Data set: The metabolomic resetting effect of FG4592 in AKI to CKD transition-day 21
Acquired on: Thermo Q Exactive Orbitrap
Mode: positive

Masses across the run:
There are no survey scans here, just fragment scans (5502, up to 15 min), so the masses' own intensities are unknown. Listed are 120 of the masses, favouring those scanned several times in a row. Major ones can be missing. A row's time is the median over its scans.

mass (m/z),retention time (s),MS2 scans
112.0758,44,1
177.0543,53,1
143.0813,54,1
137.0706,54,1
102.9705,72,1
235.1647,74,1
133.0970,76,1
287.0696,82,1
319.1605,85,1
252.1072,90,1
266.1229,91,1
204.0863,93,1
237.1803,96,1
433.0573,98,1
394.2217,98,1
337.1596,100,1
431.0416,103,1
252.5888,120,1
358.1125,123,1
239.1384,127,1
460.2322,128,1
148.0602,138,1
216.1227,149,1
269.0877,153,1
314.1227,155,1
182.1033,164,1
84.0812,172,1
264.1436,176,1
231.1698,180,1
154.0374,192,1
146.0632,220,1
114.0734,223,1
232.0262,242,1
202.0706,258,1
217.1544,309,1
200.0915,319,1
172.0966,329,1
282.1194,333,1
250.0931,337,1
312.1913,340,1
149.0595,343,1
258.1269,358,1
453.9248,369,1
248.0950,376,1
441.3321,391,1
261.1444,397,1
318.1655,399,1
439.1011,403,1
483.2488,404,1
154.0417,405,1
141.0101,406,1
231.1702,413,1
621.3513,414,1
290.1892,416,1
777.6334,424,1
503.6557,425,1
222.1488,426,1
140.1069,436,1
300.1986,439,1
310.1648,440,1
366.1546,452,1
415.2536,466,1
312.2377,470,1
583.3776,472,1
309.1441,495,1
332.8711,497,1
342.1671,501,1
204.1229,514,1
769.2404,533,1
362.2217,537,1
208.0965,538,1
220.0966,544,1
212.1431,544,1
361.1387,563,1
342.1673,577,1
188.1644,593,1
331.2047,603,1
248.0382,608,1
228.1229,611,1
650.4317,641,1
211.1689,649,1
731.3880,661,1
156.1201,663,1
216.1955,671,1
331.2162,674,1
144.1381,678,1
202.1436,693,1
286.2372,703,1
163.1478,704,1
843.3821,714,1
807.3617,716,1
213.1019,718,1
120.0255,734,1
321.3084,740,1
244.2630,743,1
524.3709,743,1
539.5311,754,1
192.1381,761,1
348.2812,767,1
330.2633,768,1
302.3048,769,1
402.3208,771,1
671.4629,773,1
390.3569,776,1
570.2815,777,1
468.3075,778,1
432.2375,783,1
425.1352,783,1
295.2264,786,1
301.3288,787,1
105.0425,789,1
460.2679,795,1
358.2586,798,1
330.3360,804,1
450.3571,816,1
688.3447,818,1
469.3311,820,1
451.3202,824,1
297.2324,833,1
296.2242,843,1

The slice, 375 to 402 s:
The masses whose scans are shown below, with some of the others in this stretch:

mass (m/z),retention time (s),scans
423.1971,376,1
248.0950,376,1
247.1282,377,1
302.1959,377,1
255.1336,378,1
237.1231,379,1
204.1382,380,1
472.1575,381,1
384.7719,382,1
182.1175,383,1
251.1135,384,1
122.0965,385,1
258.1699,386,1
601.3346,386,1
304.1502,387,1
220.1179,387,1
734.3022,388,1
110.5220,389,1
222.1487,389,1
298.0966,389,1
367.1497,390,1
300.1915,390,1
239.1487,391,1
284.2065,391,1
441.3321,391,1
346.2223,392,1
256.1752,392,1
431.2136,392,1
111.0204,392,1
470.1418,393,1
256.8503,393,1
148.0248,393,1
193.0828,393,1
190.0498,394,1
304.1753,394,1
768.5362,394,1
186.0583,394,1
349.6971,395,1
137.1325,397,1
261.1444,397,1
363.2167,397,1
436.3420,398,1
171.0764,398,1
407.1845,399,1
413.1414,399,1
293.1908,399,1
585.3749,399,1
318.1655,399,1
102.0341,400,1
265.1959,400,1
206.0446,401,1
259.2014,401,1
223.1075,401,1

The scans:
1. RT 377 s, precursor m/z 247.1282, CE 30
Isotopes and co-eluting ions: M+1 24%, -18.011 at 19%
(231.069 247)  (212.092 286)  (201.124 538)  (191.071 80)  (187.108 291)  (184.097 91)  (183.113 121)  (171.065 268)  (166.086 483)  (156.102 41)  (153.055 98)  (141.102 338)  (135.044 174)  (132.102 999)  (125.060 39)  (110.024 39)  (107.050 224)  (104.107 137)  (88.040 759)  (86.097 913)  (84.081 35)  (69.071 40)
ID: Ion C10H19N2O5+, likely [M+H]+ of C10H18N2O5; structure open. Likely class: Carboxylic acids and derivatives.
Peak formulas, by exact mass: 212.092: C10H14NO4+ (loss of H2O + NH3); 201.124: C9H17N2O3+ (loss of CH2O2); 187.108: C8H15N2O3+ (loss of C2H4O2); 184.097: C9H14NO3+ (loss of CH5NO2); 183.113: C9H15N2O2+ (loss of CH2O2 + H2O); 171.065: C8H11O4+ (loss of C2H8N2O); 166.086: C9H12NO2+; 156.102: C8H14NO2+ (loss of C2H5NO3); 153.055: C8H9O3+; 141.102: C7H13N2O+; 135.044: C8H7O2+; 132.102: C6H14NO2+; 107.050: C7H7O+; 104.107: C5H14NO+; 88.040: C3H6NO2+; 86.097: C5H12N+
Structure candidates for C10H18N2O5 [M+H]+, most likely first: Asp-Ile, CCC(C)C(NC(=O)C(N)CC(=O)O)C(=O)O: 0.09; aspartylleucine, CC(C)CC(NC(=O)C(N)CC(=O)O)C(=O)O: 0.04; none of these: 0.87

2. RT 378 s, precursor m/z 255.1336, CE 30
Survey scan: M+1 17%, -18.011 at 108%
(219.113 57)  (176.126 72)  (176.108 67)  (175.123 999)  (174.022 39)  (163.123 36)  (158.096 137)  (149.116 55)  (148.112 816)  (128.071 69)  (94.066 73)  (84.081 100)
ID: Tentatively pyrraline, NC(CCCCn1c(C=O)ccc1CO)C(=O)O (C12H18N2O4, [M+H]+). Likely class: Carboxylic acids and derivatives.
Peak formulas, by exact mass: 219.113: C12H15N2O2+ (loss of 2 H2O); 176.108: C11H14NO+ (loss of CH5NO3); 175.123: C11H15N2+ (loss of CH4O4); 158.096: C11H12N+; 148.112: C10H14N+; 128.071: C6H10NO2+; 94.066: C6H8N+; 84.081: C5H10N+
Structure candidates for C12H18N2O4 [M+H]+, most likely first: pyrraline, NC(CCCCn1c(C=O)ccc1CO)C(=O)O: 0.69; NC(CCCCc1cc(CO)[nH]c1C=O)C(=O)O: 0.04; none of these: 0.27

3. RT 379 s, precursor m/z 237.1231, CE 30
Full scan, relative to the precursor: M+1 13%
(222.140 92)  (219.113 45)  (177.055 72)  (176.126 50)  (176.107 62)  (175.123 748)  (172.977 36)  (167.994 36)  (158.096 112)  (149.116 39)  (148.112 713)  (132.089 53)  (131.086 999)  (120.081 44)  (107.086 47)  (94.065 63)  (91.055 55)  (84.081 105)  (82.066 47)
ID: Appears at about the same time as scan 2, and together they fit one molecule, C12H18N2O4, as [M+H]+ there and [M+H-H2O]+ here. That would make the ion C12H17N2O3+.
Peak formulas, by exact mass: 219.113: C12H15N2O2+ (loss of H2O); 177.055: C10H9O3+ (loss of C2H8N2); 176.107: C11H14NO+ (loss of CH3NO2); 175.123: C11H15N2+ (loss of CH2O3); 158.096: C11H12N+ (loss of CH5NO3); 148.112: C10H14N+ (loss of C2H3NO3); 131.086: C10H11+; 120.081: C8H10N+; 107.086: C8H11+; 94.065: C6H8N+; 91.055: C7H7+; 84.081: C5H10N+; 82.066: C5H8N+

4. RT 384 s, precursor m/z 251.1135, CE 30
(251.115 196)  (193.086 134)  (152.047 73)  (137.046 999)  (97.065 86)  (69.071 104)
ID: Ion C11H15N4O3+, likely [M+H]+ of C11H14N4O3; structure open.
Peak formulas, by exact mass: 251.115: C11H15N4O3+ precursor; 137.046: C5H5N4O+; 97.065: C6H9O+; 69.071: C5H9+
Structure candidates for C11H14N4O3 [M+H]+, most likely first: O=C(O)CCCCCn1cnc2c(=O)[nH]cnc21 (in silico): 0.18; Aristeromycin M, CC1CC(n2cnc3c(=O)[nH]cnc32)C(O)C1O: 0.06; none of these: 0.76

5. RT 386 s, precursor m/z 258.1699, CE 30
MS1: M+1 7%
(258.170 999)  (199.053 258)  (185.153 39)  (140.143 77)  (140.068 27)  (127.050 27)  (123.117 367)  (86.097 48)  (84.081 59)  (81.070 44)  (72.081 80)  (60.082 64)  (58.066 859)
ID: Ion C13H24NO4+, likely [M+H]+ of C13H23NO4; structure open.
Peak formulas, by exact mass: 258.170: C13H24NO4+ precursor; 185.153: C11H21O2+ (loss of C2H3NO2); 140.143: C9H18N+; 123.117: C9H15+; 86.097: C5H12N+; 84.081: C5H10N+; 81.070: C6H9+; 72.081: C4H10N+; 60.082: C3H10N+; 58.066: C3H8N+
Structure candidates for C13H23NO4 [M+H]+, most likely first: 4-oxo-4-(2,2,6,6-tetramethylpiperidin-4-yl)oxybutanoic acid, CC1(C)CC(OC(=O)CCC(=O)O)CC(C)(C)N1: 0.39; COC(=O)CC(=O)OC1CC(C)(C)NC(C)(C)C1: 0.07; none of these: 0.54

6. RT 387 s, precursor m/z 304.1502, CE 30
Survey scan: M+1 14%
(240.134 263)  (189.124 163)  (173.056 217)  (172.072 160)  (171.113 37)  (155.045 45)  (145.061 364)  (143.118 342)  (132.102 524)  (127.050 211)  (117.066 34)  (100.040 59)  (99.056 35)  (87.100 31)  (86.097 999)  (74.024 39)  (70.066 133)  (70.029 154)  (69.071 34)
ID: Ion C12H22N3O6+, likely [M+H]+ of C12H21N3O6; structure open. Likely class: Polypeptides.
Peak formulas, by exact mass: 240.134: C11H18N3O3+ (loss of CH2O2 + H2O); 189.124: C8H17N2O3+; 173.056: C6H9N2O4+; 172.072: C6H10N3O3+; 155.045: C6H7N2O3+; 145.061: C5H9N2O3+; 143.118: C7H15N2O+; 132.102: C6H14NO2+; 127.050: C5H7N2O2+; 100.040: C4H6NO2+; 86.097: C5H12N+; 70.066: C4H8N+; 70.029: C3H4NO+
Structure candidates for C12H21N3O6 [M+H]+, most likely first: Asp-Gly-Leu, CC(C)CC(NC(=O)CNC(=O)C(N)CC(=O)O)C(=O)O: 0.16; Asp-Gly-Ile, CCC(C)C(NC(=O)CNC(=O)C(N)CC(=O)O)C(=O)O: 0.09; none of these: 0.75

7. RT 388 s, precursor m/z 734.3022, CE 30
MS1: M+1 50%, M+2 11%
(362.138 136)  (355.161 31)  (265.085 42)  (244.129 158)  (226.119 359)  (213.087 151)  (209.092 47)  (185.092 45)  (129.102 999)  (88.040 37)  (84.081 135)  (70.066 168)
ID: Ion formula C29H48N7O13S+; adduct and structure open. Likely class: Polypeptides.
Peak formulas, by exact mass: 244.129: C10H18N3O4+; 226.119: C10H16N3O3+; 213.087: C9H13N2O4+; 209.092: C10H13N2O3+; 185.092: C8H13N2O3+; 129.102: C6H13N2O+; 84.081: C5H10N+; 70.066: C4H8N+

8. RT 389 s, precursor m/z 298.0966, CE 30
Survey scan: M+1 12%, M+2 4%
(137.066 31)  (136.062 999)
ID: [M+H]+ of 5'-methylthioadenosine (C11H15N5O3S); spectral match. n1(C2OC(CSC)C(O)C2O)cnc2c(N)ncnc21 No standard was run, so an isomer is possible. Class: Nucleosides, nucleotides, and analogues / 5-deoxyribonucleosides.
Peak formulas, by exact mass: 136.062: C5H6N5+ protonated adenine

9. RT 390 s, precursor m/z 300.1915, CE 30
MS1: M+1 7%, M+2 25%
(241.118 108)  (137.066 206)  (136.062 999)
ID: Ion formula probably C14H26N3O4+.

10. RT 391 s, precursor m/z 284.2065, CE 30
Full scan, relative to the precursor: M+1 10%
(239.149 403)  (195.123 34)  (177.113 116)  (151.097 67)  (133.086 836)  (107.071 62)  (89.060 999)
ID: Tentatively 3,6,9,12,15-Pentaoxaheptadecan-1-ol, CCOCCOCCOCCOCCOCCO (C12H26O6, [M+NH4]+). Likely class: Organooxygen compounds.
Peak formulas, by exact mass: 239.149: C10H23O6+ (loss of C2H7N); 151.097: C6H15O4+; 133.086: C6H13O3+; 107.071: C4H11O3+; 89.060: C4H9O2+
Structure candidates for C12H26O6 [M+NH4]+, most likely first: 3,6,9,12,15-Pentaoxaheptadecan-1-ol, CCOCCOCCOCCOCCOCCO: 0.54; none of these: 0.46

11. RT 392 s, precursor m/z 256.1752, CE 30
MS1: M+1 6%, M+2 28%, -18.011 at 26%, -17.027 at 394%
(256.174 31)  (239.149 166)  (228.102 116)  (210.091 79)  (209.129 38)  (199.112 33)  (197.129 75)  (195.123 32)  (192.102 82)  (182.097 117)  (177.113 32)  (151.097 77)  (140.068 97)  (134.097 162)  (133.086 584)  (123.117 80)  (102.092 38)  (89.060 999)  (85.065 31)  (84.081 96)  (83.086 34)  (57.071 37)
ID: Tentatively pentaethylene glycol, OCCOCCOCCOCCOCCO (C10H22O6, [M+NH4]+).
Peak formulas, by exact mass: 256.174: C10H26NO6+ precursor; 239.149: C10H23O6+ (loss of NH3); 151.097: C6H15O4+; 133.086: C6H13O3+; 123.117: C9H15+; 89.060: C4H9O2+
Structure candidates for C10H22O6 [M+NH4]+, most likely first: pentaethylene glycol, OCCOCCOCCOCCOCCO: 0.52; none of these: 0.48

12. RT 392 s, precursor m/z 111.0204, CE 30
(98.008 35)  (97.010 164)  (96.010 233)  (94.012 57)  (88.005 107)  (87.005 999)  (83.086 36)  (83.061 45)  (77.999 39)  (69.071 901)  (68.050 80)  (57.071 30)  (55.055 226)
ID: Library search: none. No confident formula. The spectrum may be mixed.

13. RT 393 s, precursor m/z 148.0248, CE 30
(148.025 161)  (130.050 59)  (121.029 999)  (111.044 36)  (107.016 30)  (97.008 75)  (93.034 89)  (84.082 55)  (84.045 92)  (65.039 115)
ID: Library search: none. No confident formula. The spectrum may be mixed.

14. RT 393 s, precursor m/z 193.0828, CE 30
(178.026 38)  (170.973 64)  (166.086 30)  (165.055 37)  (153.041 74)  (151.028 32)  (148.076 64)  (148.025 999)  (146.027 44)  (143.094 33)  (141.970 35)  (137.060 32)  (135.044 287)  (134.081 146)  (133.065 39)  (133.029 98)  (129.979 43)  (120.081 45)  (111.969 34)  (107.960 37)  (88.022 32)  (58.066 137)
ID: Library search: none. No confident formula. Losses from the precursor: C2H7N to 148.025. Low-mass fragments fit 134.081 C5H12NO3+. The spectrum may be mixed.

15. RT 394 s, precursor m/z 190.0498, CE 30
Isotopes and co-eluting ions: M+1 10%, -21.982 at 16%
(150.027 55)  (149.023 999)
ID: Ion formula probably C10H8NO3+.
Peak formulas, by exact mass: 149.023: C8H5O3+ (loss of C2H3N)

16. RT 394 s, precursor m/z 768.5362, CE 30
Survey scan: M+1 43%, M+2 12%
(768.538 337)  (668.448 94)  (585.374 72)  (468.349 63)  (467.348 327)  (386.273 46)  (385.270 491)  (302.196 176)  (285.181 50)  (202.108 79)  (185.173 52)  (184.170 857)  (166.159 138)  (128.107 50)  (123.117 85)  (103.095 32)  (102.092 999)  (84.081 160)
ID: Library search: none. No confident formula. Low-mass fragments fit 166.159 C11H20N+, 123.117 C9H15+, 102.092 C5H12NO+, 84.081 C5H10N+.

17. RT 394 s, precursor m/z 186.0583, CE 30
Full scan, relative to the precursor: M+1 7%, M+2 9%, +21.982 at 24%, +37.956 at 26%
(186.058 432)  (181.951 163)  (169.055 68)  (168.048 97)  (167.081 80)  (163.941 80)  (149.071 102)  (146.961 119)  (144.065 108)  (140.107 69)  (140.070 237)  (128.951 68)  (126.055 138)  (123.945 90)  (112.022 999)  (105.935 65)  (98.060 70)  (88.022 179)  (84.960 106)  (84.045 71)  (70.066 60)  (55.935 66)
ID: Ion formula probably C8H12NO2S+.
Peak formulas, by exact mass: 186.058: C8H12NO2S+ precursor; 168.048: C8H10NOS+ (loss of H2O); 140.070: C7H10NO2+ (loss of CH2S); 126.055: C6H8NO2+ (loss of C2H4S); 112.022: C5H6NS+ (loss of C3H6O2); 98.060: C5H8NO+ (loss of C3H4OS); 88.022: C3H6NS+ (loss of C5H6O2); 84.045: C4H6NO+; 70.066: C4H8N+

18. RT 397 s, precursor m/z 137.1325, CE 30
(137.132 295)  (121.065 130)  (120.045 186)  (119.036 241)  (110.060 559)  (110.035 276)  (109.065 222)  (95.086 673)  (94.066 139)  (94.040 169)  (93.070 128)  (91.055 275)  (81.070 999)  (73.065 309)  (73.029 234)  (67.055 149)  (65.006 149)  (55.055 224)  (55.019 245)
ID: Ion formula C10H17+; adduct and structure open. The spectrum may be mixed.

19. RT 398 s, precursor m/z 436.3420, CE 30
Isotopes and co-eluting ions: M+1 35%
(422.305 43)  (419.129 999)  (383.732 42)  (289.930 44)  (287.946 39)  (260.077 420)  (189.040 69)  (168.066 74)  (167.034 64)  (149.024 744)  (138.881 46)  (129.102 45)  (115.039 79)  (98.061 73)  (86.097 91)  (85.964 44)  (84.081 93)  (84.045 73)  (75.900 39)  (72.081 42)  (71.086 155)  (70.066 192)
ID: Ion formula probably C26H46NO4+. The call may need more than this one scan. Much of the strong signal is not assigned to this ion.

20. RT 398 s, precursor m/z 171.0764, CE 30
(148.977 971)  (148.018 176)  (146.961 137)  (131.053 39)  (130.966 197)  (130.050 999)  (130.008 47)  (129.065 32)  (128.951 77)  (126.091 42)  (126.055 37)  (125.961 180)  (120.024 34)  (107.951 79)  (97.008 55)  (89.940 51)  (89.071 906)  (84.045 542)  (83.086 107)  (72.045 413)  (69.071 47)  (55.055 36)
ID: Tentatively Aceglutamide, CC(=O)NC(CCC(N)=O)C(=O)O (C7H12N2O4, [M+H-H2O]+). The spectrum may be mixed.
Peak formulas, by exact mass: 130.050: C5H8NO3+ (loss of C2H3N); 89.071: C3H9N2O+ (loss of C4H2O2); 84.045: C4H6NO+ (loss of C3H5NO2); 83.086: C6H11+ (loss of CN2O3); 72.045: C3H6NO+ (loss of C4H5NO2); 69.071: C5H9+
Structure candidates for C7H12N2O4 [M+H-H2O]+, most likely first: Aceglutamide, CC(=O)NC(CCC(N)=O)C(=O)O: 0.55; none of these: 0.45

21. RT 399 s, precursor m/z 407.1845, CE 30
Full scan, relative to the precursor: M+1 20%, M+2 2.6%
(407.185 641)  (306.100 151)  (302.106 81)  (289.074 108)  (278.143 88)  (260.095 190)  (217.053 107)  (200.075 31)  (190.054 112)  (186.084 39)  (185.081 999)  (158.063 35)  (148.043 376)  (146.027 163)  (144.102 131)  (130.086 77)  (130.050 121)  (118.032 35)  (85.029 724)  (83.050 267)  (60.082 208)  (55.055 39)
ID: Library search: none. Tentative formulas, best first: C17H31N2O7S+, score 0.66. Assuming C17H31N2O7S+: assigned product ions: 306.100 C12H20NO6S+, 302.106 C13H20NO5S+, 289.074 C12H17O6S+, 278.143 C12H24NO4S+, 260.095 C11H18NO4S+, 217.053 C9H13O4S+, 190.054 C7H12NO3S+, 185.081 C9H13O4+, 148.043 C5H10NO2S+, 146.027 C5H8NO2S+, 144.102 C7H14NO2+, 130.086 C6H12NO2+, 130.050 C5H8NO3+, 85.029 C4H5O2+, 83.050 C5H7O+, 60.082 C3H10N+.

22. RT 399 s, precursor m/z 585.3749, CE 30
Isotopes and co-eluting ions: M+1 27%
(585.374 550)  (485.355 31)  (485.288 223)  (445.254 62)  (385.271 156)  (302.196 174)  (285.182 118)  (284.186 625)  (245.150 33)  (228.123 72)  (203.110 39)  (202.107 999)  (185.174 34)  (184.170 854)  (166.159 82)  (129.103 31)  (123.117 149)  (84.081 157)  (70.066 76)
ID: Ion C30H53N2O9+, likely [M+H]+ of C30H52N2O9; structure open. A better scan would help confirm this.
Peak formulas, by exact mass: 585.374: C30H53N2O9+ precursor; 485.288: C24H41N2O8+; 445.254: C21H37N2O8+; 385.271: C20H37N2O5+; 302.196: C15H28NO5+; 285.182: C14H25N2O4+; 284.186: C15H26NO4+; 228.123: C11H18NO4+; 202.107: C9H16NO4+; 184.170: C11H22NO+; 166.159: C11H20N+; 123.117: C9H15+; 84.081: C5H10N+; 70.066: C4H8N+
Structure candidates for C30H52N2O9 [M+H]+, most likely first: CC1(C)CC(O)CC(C)(C)N1CCOC(=O)CCC(=O)OC1CC(C)(C)N(CCOC(=O)CCC(=O)O)C(C)(C)C1 (in silico): 0.12; none of these: 0.88

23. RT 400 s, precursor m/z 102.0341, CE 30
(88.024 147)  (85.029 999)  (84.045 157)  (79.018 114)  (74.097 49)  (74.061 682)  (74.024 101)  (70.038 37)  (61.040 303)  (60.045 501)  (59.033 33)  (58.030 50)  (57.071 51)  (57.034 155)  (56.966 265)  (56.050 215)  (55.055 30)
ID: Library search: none. No confident formula. The spectrum may be mixed.

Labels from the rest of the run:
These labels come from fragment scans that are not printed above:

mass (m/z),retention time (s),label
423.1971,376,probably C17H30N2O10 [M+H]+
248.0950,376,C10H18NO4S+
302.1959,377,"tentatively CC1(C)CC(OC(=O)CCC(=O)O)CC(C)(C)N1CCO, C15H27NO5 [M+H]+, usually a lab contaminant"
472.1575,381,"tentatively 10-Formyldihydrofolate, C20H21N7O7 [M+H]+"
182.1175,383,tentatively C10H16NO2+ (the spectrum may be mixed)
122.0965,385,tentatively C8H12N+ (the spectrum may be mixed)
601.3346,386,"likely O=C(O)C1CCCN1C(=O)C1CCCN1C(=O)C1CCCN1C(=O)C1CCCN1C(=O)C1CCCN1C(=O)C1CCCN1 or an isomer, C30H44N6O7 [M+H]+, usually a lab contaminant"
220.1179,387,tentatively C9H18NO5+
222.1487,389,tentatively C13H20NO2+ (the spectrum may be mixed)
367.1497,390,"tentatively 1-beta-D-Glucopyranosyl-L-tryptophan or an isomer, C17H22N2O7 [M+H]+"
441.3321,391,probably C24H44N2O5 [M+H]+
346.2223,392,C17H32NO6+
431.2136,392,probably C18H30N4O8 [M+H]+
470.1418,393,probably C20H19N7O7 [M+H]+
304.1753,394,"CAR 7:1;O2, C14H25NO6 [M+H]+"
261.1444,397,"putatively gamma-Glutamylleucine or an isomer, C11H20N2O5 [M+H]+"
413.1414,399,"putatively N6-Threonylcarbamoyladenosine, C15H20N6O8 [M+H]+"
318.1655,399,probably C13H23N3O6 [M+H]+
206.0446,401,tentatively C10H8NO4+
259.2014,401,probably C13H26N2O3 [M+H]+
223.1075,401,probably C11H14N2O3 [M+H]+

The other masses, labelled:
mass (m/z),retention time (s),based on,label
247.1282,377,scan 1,probably C10H18N2O5 [M+H]+
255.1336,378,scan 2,"tentatively pyrraline, C12H18N2O4 [M+H]+"
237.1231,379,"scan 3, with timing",probably [M+H-H2O]+ of the molecule that gives 255.1336 (tentatively pyrraline)
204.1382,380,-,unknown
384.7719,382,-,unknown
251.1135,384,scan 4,probably C11H14N4O3 [M+H]+
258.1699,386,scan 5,probably C13H23NO4 [M+H]+
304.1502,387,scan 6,probably C12H21N3O6 [M+H]+
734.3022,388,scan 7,C29H48N7O13S+
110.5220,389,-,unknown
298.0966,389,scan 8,"putatively 5'-methylthioadenosine, C11H15N5O3S [M+H]+"
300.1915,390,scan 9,tentatively C14H26N3O4+
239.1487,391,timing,"probably [M+H]+ of the molecule that gives 256.1752 (tentatively pentaethylene glycol), usually a lab contaminant"
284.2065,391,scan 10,"tentatively 3,6,9,12,15-Pentaoxaheptadecan-1-ol, C12H26O6 [M+NH4]+, usually a lab contaminant"
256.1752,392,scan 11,"tentatively pentaethylene glycol, C10H22O6 [M+NH4]+, usually a lab contaminant"
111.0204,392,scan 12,unknown
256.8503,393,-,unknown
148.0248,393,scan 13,unknown
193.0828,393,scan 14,unknown
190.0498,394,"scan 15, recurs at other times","tentatively C10H8NO3+ (perhaps background, or a peak's tail)"
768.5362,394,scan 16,unknown
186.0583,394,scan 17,tentatively C8H12NO2S+
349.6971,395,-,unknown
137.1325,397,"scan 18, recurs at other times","probably C10H17+ (the spectrum may be mixed) (perhaps background, or a peak's tail)"
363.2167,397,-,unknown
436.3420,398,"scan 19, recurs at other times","tentatively C26H46NO4+ (the spectrum may be mixed) (perhaps background, or a peak's tail)"
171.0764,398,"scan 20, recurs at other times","tentatively Aceglutamide, C7H12N2O4 [M+H-H2O]+ (the spectrum may be mixed) (perhaps background, or a peak's tail)"
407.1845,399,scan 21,unknown
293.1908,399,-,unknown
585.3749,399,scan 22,probably C30H52N2O9 [M+H]+
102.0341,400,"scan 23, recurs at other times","unknown (perhaps background, or a peak's tail)"
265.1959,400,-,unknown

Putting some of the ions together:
- At 378 s, 2 masses probably come from one molecule, tentatively pyrraline (C12H18N2O4): 255.1336 [M+H]+ and 237.1231 [M+H-H2O]+.
- At 392 s, 2 masses probably come from one molecule, tentatively pentaethylene glycol (C10H22O6), usually a lab contaminant: 256.1752 [M+NH4]+ and 239.1487 [M+H]+.